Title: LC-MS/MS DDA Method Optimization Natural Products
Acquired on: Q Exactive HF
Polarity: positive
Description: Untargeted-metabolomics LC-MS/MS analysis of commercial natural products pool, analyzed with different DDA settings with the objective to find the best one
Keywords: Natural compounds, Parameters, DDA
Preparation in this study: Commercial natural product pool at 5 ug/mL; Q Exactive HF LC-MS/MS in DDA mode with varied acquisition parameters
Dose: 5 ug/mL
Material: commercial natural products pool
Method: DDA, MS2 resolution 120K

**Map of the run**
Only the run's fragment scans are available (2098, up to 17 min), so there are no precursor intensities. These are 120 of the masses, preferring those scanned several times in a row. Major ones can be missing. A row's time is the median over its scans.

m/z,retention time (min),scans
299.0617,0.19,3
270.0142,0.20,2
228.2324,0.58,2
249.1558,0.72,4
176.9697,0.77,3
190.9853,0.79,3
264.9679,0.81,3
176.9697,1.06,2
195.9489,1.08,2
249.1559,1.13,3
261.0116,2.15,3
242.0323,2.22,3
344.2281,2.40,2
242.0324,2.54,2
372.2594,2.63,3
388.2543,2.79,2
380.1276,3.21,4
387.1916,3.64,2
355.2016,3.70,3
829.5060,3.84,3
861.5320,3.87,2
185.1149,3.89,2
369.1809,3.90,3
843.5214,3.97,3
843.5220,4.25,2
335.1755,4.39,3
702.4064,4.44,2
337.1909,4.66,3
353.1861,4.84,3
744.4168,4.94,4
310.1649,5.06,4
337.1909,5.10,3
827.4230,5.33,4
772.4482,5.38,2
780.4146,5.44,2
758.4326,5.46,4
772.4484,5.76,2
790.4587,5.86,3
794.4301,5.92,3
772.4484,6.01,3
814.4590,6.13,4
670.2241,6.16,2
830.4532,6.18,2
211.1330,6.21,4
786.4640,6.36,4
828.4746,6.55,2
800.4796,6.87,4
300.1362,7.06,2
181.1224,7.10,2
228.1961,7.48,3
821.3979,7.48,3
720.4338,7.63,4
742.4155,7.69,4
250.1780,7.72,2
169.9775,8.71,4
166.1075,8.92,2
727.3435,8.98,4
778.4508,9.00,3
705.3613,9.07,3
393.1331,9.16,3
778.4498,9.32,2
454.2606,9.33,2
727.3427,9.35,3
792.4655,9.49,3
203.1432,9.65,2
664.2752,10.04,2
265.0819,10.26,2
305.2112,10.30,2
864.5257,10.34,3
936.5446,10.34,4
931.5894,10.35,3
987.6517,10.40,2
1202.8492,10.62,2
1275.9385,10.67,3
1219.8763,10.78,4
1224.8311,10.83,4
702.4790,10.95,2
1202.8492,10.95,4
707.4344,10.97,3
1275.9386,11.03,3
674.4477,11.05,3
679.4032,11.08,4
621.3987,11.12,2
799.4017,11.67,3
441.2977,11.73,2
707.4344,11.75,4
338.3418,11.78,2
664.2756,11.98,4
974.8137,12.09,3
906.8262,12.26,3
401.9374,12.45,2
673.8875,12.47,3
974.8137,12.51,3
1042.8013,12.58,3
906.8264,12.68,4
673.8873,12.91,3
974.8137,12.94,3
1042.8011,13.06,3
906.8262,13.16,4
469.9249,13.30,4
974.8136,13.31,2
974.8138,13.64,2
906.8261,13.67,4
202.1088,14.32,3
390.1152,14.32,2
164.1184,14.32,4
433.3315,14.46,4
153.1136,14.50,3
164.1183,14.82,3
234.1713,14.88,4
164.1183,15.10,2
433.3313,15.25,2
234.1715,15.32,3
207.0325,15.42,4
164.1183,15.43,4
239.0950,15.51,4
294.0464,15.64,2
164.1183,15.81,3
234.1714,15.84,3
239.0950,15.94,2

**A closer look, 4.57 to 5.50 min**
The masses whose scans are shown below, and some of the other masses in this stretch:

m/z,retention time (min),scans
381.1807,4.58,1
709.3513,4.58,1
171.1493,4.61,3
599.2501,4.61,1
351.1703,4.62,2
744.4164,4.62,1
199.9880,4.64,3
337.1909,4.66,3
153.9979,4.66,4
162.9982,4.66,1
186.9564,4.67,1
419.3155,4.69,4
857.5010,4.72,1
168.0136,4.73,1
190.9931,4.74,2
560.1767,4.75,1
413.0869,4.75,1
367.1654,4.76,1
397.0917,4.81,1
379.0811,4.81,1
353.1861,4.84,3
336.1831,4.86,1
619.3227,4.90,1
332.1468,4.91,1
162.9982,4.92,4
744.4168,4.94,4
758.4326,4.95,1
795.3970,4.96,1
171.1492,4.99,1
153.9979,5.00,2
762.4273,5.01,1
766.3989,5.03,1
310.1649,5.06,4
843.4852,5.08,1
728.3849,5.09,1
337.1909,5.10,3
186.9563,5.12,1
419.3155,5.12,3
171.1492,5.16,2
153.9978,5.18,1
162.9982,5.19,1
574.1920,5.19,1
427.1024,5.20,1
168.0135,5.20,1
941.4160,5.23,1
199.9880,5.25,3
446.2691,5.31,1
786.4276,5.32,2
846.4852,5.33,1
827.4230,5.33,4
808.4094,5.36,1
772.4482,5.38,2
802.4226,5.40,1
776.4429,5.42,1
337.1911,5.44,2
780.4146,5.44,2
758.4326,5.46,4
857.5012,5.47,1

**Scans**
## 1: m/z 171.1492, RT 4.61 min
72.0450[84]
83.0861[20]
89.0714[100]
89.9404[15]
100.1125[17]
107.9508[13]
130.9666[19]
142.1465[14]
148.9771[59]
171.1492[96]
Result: [M+H]+ of C9H18N2O; a weak lead is 3-Cyclohexyl-1,1-dimethylurea, CN(C)C(=O)NC1CCCCC1 or something close to it.
Structure candidates for C9H18N2O [M+H]+, most likely first:
- 47% 3-Cyclohexyl-1,1-dimethylurea, CN(C)C(=O)NC1CCCCC1
- 53% something else

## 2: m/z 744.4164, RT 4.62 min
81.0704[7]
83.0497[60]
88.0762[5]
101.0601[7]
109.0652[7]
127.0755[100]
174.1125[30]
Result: [M+H]+ of C37H61NO14; a weak lead is COC1C(OC(C)=O)CC(=O)OC(C)CC=CC=CC(O)C(C)CC(CC=O)C1OC1OC(C)C(OC2CC(C)(O)C(O)C(C)O2)C(N(C)C)C1O or something close to it. Class: Organooxygen compounds.
Structure candidates for C37H61NO14 [M+H]+, most likely first:
- 12% COC1C(OC(C)=O)CC(=O)OC(C)CC=CC=CC(O)C(C)CC(CC=O)C1OC1OC(C)C(OC2CC(C)(O)C(O)C(C)O2)C(N(C)C)C1O
- 4% Leucomycin A9, COC1C(O)CC(=O)OC(C)CC=CC=CC(O)C(C)CC(CC=O)C1OC1OC(C)C(OC2CC(C)(O)C(OC(C)=O)C(C)O2)C(N(C)C)C1O
- 84% something else

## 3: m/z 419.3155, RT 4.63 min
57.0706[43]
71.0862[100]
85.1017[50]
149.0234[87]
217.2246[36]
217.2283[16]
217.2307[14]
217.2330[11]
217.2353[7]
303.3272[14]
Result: Best ion formula, uncertain: C26H43O4+. This spectrum alone may not be enough to confirm it.

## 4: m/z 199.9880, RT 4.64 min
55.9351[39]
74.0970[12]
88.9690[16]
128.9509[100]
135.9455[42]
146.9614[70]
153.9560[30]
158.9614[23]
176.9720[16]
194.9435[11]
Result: Likely inorganic or metal-containing ion.

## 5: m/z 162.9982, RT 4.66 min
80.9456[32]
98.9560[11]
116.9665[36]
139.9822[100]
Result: Likely inorganic or metal-containing ion.

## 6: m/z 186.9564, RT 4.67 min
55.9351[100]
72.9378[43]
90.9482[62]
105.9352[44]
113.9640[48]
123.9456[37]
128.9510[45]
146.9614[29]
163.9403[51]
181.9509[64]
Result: Likely inorganic or metal-containing ion.

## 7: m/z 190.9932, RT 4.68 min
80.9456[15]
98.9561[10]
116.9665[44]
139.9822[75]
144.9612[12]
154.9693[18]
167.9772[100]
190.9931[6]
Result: Likely inorganic or metal-containing ion.

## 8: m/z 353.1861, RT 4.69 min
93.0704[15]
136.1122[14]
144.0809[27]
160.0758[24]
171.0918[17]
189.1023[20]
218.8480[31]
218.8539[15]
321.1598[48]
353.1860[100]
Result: Neutral losses: CH4O to 321.1598. Ion C21H25N2O3+, likely [M+H]+ of C21H24N2O3; structure open.
Structure candidates for C21H24N2O3 [M+H]+, most likely first:
- 26% 16-hydroxytabersonine, CCC12C=CCN3CCC4(C(=C(C(=O)OC)C1)Nc1cc(O)ccc14)C32
- 9% Melodinine P, CCC12C=CCN3CCC4(C(=C(C(=O)OC)C1)Nc1ccc(O)cc14)C32
- 9% CCC1=CC2CN3CCc4c([nH]c5ccc(O)cc45)C(C(=O)OC)(C2)C13
- 56% something else

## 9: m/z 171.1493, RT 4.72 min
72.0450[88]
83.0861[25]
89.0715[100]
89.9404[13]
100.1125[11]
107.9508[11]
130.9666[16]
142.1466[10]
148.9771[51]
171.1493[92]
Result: Ion C9H19N2O+, likely [M+H]+ of C9H18N2O; structure open.
Structure candidates for C9H18N2O [M+H]+, most likely first:
- 49% 3-Cyclohexyl-1,1-dimethylurea, CN(C)C(=O)NC1CCCCC1
- 51% something else

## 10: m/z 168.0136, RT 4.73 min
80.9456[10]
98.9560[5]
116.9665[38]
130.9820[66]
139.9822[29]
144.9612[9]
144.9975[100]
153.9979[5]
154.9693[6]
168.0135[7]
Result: Likely inorganic or metal-containing ion.

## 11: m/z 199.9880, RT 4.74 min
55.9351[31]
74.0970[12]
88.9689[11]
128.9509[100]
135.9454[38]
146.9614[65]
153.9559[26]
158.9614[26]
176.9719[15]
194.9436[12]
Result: Likely inorganic or metal-containing ion.

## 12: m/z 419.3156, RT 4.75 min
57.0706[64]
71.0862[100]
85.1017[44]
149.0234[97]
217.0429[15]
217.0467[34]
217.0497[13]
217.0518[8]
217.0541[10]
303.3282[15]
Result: Ion C26H43O4+, likely [M+H]+ of C26H42O4; structure open. Class: Benzene and substituted derivatives.

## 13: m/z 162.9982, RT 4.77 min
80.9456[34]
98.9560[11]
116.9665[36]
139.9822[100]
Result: Likely inorganic or metal-containing ion.

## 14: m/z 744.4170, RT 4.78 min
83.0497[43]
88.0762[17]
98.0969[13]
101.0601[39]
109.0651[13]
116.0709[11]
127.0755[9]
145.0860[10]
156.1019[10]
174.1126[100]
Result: [M+H]+ of C37H61NO14; a weak lead is COC1C(OC(C)=O)CC(=O)OC(C)CC=CC=CC(O)C(C)CC(CC=O)C1OC1OC(C)C(OC2CC(C)(O)C(O)C(C)O2)C(N(C)C)C1O or something close to it. Class: Organooxygen compounds.
Structure candidates for C37H61NO14 [M+H]+, most likely first:
- 35% COC1C(OC(C)=O)CC(=O)OC(C)CC=CC=CC(O)C(C)CC(CC=O)C1OC1OC(C)C(OC2CC(C)(O)C(O)C(C)O2)C(N(C)C)C1O
- 17% COC1C(O)CC(=O)OC(C)CC=CC=CC(OC(C)=O)C(C)CC(CC=O)C1OC1OC(C)C(OC2CC(C)(O)C(O)C(C)O2)C(N(C)C)C1O
- 48% something else

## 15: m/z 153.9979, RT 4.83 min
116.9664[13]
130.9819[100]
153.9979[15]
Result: Likely inorganic or metal-containing ion.

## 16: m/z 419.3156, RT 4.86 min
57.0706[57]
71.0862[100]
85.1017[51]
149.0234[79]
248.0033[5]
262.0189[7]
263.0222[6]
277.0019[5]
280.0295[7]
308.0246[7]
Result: Ion C26H43O4+, likely [M+H]+ of C26H42O4; structure open. Class: Benzene and substituted derivatives.

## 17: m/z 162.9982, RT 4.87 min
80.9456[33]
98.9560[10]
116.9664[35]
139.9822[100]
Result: Likely inorganic or metal-containing ion.

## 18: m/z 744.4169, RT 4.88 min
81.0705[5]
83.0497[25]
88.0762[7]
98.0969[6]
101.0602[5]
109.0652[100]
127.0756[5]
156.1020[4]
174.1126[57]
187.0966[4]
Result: Tentatively Leucomycin A9, COC1C(O)CC(=O)OC(C)CC=CC=CC(O)C(C)CC(CC=O)C1OC1OC(C)C(OC2CC(C)(O)C(OC(C)=O)C(C)O2)C(N(C)C)C1O (C37H61NO14, [M+H]+). Class: Organooxygen compounds.
Structure candidates for C37H61NO14 [M+H]+, most likely first:
- 66% Leucomycin A9, COC1C(O)CC(=O)OC(C)CC=CC=CC(O)C(C)CC(CC=O)C1OC1OC(C)C(OC2CC(C)(O)C(OC(C)=O)C(C)O2)C(N(C)C)C1O
- 4% COC1C(OC(C)=O)CC(=O)OC(C)CC=CC=CC(O)C(C)CC(CC=O)C1OC1OC(C)C(OC2CC(C)(O)C(O)C(C)O2)C(N(C)C)C1O
- 30% something else

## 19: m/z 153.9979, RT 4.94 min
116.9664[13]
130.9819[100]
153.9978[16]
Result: Likely inorganic or metal-containing ion.

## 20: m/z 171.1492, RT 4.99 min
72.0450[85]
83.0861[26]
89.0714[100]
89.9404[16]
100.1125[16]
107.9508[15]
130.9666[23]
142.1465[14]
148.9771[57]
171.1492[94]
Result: [M+H]+ of C9H18N2O; a weak lead is 3-Cyclohexyl-1,1-dimethylurea, CN(C)C(=O)NC1CCCCC1 or something close to it.
Structure candidates for C9H18N2O [M+H]+, most likely first:
- 48% 3-Cyclohexyl-1,1-dimethylurea, CN(C)C(=O)NC1CCCCC1
- 52% something else

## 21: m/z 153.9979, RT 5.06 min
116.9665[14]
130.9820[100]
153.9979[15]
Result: Likely inorganic or metal-containing ion.

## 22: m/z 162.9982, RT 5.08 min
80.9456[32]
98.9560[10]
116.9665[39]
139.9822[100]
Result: Likely inorganic or metal-containing ion.

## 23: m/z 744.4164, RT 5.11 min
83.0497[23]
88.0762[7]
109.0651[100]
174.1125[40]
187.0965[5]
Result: Tentatively Leucomycin A9, COC1C(O)CC(=O)OC(C)CC=CC=CC(O)C(C)CC(CC=O)C1OC1OC(C)C(OC2CC(C)(O)C(OC(C)=O)C(C)O2)C(N(C)C)C1O (C37H61NO14, [M+H]+). Class: Organooxygen compounds.
Structure candidates for C37H61NO14 [M+H]+, most likely first:
- 69% Leucomycin A9, COC1C(O)CC(=O)OC(C)CC=CC=CC(O)C(C)CC(CC=O)C1OC1OC(C)C(OC2CC(C)(O)C(OC(C)=O)C(C)O2)C(N(C)C)C1O
- 4% COC1C(OC(C)=O)CC(=O)OC(C)CC=CC=CC(O)C(C)CC(CC=O)C1OC1OC(C)C(OC2CC(C)(O)C(O)C(C)O2)C(N(C)C)C1O
- 27% something else

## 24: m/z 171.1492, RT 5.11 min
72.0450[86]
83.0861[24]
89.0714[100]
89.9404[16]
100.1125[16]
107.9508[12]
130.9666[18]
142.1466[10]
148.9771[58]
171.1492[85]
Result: [M+H]+ of C9H18N2O; a weak lead is 3-Cyclohexyl-1,1-dimethylurea, CN(C)C(=O)NC1CCCCC1 or something close to it.
Structure candidates for C9H18N2O [M+H]+, most likely first:
- 47% 3-Cyclohexyl-1,1-dimethylurea, CN(C)C(=O)NC1CCCCC1
- 53% something else

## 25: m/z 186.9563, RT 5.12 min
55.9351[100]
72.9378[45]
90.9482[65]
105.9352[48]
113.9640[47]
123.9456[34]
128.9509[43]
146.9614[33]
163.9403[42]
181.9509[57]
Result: Likely inorganic or metal-containing ion.

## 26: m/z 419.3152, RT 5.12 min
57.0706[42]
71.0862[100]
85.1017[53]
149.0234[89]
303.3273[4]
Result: Ion C26H43O4+, likely [M+H]+ of C26H42O4; structure open. Class: Benzene and substituted derivatives.

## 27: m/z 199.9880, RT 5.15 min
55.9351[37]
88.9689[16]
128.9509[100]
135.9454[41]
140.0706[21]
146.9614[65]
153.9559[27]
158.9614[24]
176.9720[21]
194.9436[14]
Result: Likely inorganic or metal-containing ion.

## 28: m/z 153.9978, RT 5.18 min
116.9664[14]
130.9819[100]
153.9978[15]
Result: Likely inorganic or metal-containing ion.

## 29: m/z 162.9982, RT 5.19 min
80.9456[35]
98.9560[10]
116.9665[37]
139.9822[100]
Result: Likely inorganic or metal-containing ion.

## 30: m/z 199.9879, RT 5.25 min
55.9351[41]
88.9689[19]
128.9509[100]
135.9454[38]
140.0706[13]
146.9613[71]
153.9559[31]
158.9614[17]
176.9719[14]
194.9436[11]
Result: Likely inorganic or metal-containing ion.

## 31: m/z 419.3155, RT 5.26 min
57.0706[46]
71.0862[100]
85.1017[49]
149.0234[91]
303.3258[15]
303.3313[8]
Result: Ion C26H43O4+, likely [M+H]+ of C26H42O4; structure open. Class: Benzene and substituted derivatives.

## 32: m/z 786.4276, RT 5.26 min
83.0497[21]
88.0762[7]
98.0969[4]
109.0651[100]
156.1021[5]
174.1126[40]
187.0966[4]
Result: Ion C39H64NO15+, likely [M+H]+ of C39H63NO15; structure open. Class: Carboxylic acids and derivatives.

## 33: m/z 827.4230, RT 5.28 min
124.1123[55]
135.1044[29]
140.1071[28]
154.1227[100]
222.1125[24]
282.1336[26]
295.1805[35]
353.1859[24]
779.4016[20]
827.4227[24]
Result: Ion C46H59N4O10+, likely [M+H]+ of C46H58N4O10; structure open.
Structure candidates for C46H58N4O10 [M+H]+, most likely first:
- 10% CCC1(O)CC2CN(CCc3c([nH]c4ccccc34)C(C(=O)OC)(c3cc4c(cc3OC)N(C)C3C(O)(C(=O)OC)C(OC(C)=O)C5(CC)C=CC[N+]6([O-])CCC43C56)C2)C1
- 7% CCC1(O)CC2CC(C(=O)OC)(c3cc4c(cc3OC)N(C)C3C(O)(C(=O)OC)C(OC(C)=O)C5(CC)C=CCN6CCC43C65)c3[nH]c4ccccc4c3CC[N+]([O-])(C2)C1
- 7% CCC1(O)CC2CN(CCc3c([nH]c4ccccc34)C(C(=O)OC)(c3cc4c(cc3OC)N(C)C3C(O)(C(=O)OC)C(OC(=O)CO)C5(CC)C=CCN6CCC43C65)C2)C1
- 76% something else

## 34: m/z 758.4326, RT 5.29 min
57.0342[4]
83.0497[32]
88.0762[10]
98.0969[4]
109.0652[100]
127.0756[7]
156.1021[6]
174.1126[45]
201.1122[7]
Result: Tentatively Leucomycin A7, CCC(=O)OC1C(C)OC(OC2C(C)OC(OC3C(CC=O)CC(C)C(O)C=CC=CCC(C)OC(=O)CC(O)C3OC)C(O)C2N(C)C)CC1(C)O (C38H63NO14, [M+H]+).
Structure candidates for C38H63NO14 [M+H]+, most likely first:
- 69% Leucomycin A7, CCC(=O)OC1C(C)OC(OC2C(C)OC(OC3C(CC=O)CC(C)C(O)C=CC=CCC(C)OC(=O)CC(O)C3OC)C(O)C2N(C)C)CC1(C)O
- 31% something else

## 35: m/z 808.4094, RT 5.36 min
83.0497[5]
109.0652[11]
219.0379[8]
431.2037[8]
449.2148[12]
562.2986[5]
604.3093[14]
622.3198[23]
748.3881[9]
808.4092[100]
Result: Elutes with scan 32, and together they fit one molecule, C39H63NO15, as [M+H]+ there and [M+Na]+ here. Neutral losses: C2H4O2 to 748.3881. [M+Na]+ of C39H63NO15; a weak lead is Leucomycin A8, COC1C(OC(C)=O)CC(=O)OC(C)CC=CC=CC(O)C(C)CC(CC=O)C1OC1OC(C)C(OC2CC(C)(O)C(OC(C)=O)C(C)O2)C(N(C)C)C1O or something close to it. Class: Carboxylic acids and derivatives.
Structure candidates for C39H63NO15 [M+Na]+, most likely first:
- 25% Leucomycin A8, COC1C(OC(C)=O)CC(=O)OC(C)CC=CC=CC(O)C(C)CC(CC=O)C1OC1OC(C)C(OC2CC(C)(O)C(OC(C)=O)C(C)O2)C(N(C)C)C1O
- 15% COC1C(O)CC(=O)OC(C)CC=CC=CC(OC(C)=O)C(C)CC(CC=O)C1OC1OC(C)C(OC2CC(C)(O)C(OC(C)=O)C(C)O2)C(N(C)C)C1O
- 12% COC1C(OC(C)=O)CC(=O)OC(C)CC=CC=CC(O)C(C)CC(CC=O)C1OC1OC(C)C(OC2CC(C)(OC(C)=O)C(O)C(C)O2)C(N(C)C)C1O
- 48% something else

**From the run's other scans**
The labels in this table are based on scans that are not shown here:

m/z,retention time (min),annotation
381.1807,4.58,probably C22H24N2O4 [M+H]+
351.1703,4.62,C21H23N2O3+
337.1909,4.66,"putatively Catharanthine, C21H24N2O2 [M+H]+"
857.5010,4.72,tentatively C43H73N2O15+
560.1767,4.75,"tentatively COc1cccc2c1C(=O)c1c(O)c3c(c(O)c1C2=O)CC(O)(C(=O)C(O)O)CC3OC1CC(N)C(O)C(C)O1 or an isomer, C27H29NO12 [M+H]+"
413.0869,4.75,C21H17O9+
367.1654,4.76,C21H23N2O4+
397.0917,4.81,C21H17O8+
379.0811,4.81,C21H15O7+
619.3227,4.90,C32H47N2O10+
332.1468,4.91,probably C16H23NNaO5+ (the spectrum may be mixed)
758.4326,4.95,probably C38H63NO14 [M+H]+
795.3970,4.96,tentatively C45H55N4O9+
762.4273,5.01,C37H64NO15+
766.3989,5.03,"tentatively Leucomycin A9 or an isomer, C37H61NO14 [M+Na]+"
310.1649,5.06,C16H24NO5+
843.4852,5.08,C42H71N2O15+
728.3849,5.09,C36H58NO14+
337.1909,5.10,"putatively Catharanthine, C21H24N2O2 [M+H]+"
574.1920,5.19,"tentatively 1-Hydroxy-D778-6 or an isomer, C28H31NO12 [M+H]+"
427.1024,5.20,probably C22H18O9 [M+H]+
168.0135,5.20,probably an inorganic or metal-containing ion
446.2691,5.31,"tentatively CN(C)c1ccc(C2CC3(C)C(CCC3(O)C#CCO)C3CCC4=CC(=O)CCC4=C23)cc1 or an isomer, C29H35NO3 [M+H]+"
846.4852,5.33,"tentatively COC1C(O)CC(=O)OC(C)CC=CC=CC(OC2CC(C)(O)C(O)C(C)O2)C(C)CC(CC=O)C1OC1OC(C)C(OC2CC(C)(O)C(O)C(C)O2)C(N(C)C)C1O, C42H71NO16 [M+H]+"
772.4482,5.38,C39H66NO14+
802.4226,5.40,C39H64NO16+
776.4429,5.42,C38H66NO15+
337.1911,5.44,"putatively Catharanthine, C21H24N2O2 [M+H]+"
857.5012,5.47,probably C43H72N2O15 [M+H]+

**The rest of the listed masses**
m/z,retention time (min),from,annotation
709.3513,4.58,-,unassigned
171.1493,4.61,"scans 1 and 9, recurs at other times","tentatively 3-Cyclohexyl-1,1-dimethylurea or an isomer, C9H18N2O [M+H]+ (perhaps background, or a peak's tail)"
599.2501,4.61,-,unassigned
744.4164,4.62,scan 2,"tentatively COC1C(OC(C)=O)CC(=O)OC(C)CC=CC=CC(O)C(C)CC(CC=O)C1OC1OC(C)C(OC2CC(C)(O)C(O)C(C)O2)C(N(C)C)C1O or an isomer, C37H61NO14 [M+H]+"
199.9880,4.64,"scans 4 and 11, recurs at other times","probably an inorganic or metal-containing ion (perhaps background, or a peak's tail)"
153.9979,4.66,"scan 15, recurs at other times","probably an inorganic or metal-containing ion (perhaps background, or a peak's tail)"
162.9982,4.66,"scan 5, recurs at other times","probably an inorganic or metal-containing ion (perhaps background, or a peak's tail)"
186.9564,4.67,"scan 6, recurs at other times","probably an inorganic or metal-containing ion (perhaps background, or a peak's tail)"
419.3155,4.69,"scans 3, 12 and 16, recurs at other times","probably C26H42O4 [M+H]+ (perhaps background, or a peak's tail)"
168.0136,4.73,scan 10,probably an inorganic or metal-containing ion
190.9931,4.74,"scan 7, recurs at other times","probably an inorganic or metal-containing ion (perhaps background, or a peak's tail)"
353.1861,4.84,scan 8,probably C21H24N2O3 [M+H]+
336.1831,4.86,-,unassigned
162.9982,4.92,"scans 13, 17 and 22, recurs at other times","probably an inorganic or metal-containing ion (perhaps background, or a peak's tail)"
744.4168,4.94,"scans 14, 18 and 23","tentatively COC1C(OC(C)=O)CC(=O)OC(C)CC=CC=CC(O)C(C)CC(CC=O)C1OC1OC(C)C(OC2CC(C)(O)C(O)C(C)O2)C(N(C)C)C1O or an isomer, C37H61NO14 [M+H]+"
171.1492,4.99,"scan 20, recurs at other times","tentatively 3-Cyclohexyl-1,1-dimethylurea or an isomer, C9H18N2O [M+H]+ (perhaps background, or a peak's tail)"
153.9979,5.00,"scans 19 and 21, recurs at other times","probably an inorganic or metal-containing ion (perhaps background, or a peak's tail)"
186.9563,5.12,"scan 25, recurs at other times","probably an inorganic or metal-containing ion (perhaps background, or a peak's tail)"
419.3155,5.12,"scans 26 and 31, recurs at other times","probably C26H42O4 [M+H]+ (perhaps background, or a peak's tail)"
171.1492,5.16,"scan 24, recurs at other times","tentatively 3-Cyclohexyl-1,1-dimethylurea or an isomer, C9H18N2O [M+H]+ (perhaps background, or a peak's tail)"
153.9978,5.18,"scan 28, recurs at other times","probably an inorganic or metal-containing ion (perhaps background, or a peak's tail)"
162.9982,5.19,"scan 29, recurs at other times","probably an inorganic or metal-containing ion (perhaps background, or a peak's tail)"
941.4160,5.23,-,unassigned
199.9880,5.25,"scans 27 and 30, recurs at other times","probably an inorganic or metal-containing ion (perhaps background, or a peak's tail)"
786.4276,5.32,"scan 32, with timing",probably [M+H]+ of the molecule that gives 808.4094 (tentatively Leucomycin A8 or an isomer)
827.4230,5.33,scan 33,probably C46H58N4O10 [M+H]+
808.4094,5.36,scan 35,"tentatively Leucomycin A8 or an isomer, C39H63NO15 [M+Na]+"
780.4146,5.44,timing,probably [M+Na]+ of the molecule that gives 758.4326 (tentatively Leucomycin A7)
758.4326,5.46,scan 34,"tentatively Leucomycin A7, C38H63NO14 [M+H]+"

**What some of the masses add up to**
- At 5.36 min, 2 masses probably come from one molecule, tentatively Leucomycin A8 or an isomer (C39H63NO15): 808.4094 [M+Na]+ and 786.4276 [M+H]+.
- At 5.46 min, 2 masses probably come from one molecule, tentatively Leucomycin A7 (C38H63NO14): 758.4326 [M+H]+ and 780.4146 [M+Na]+.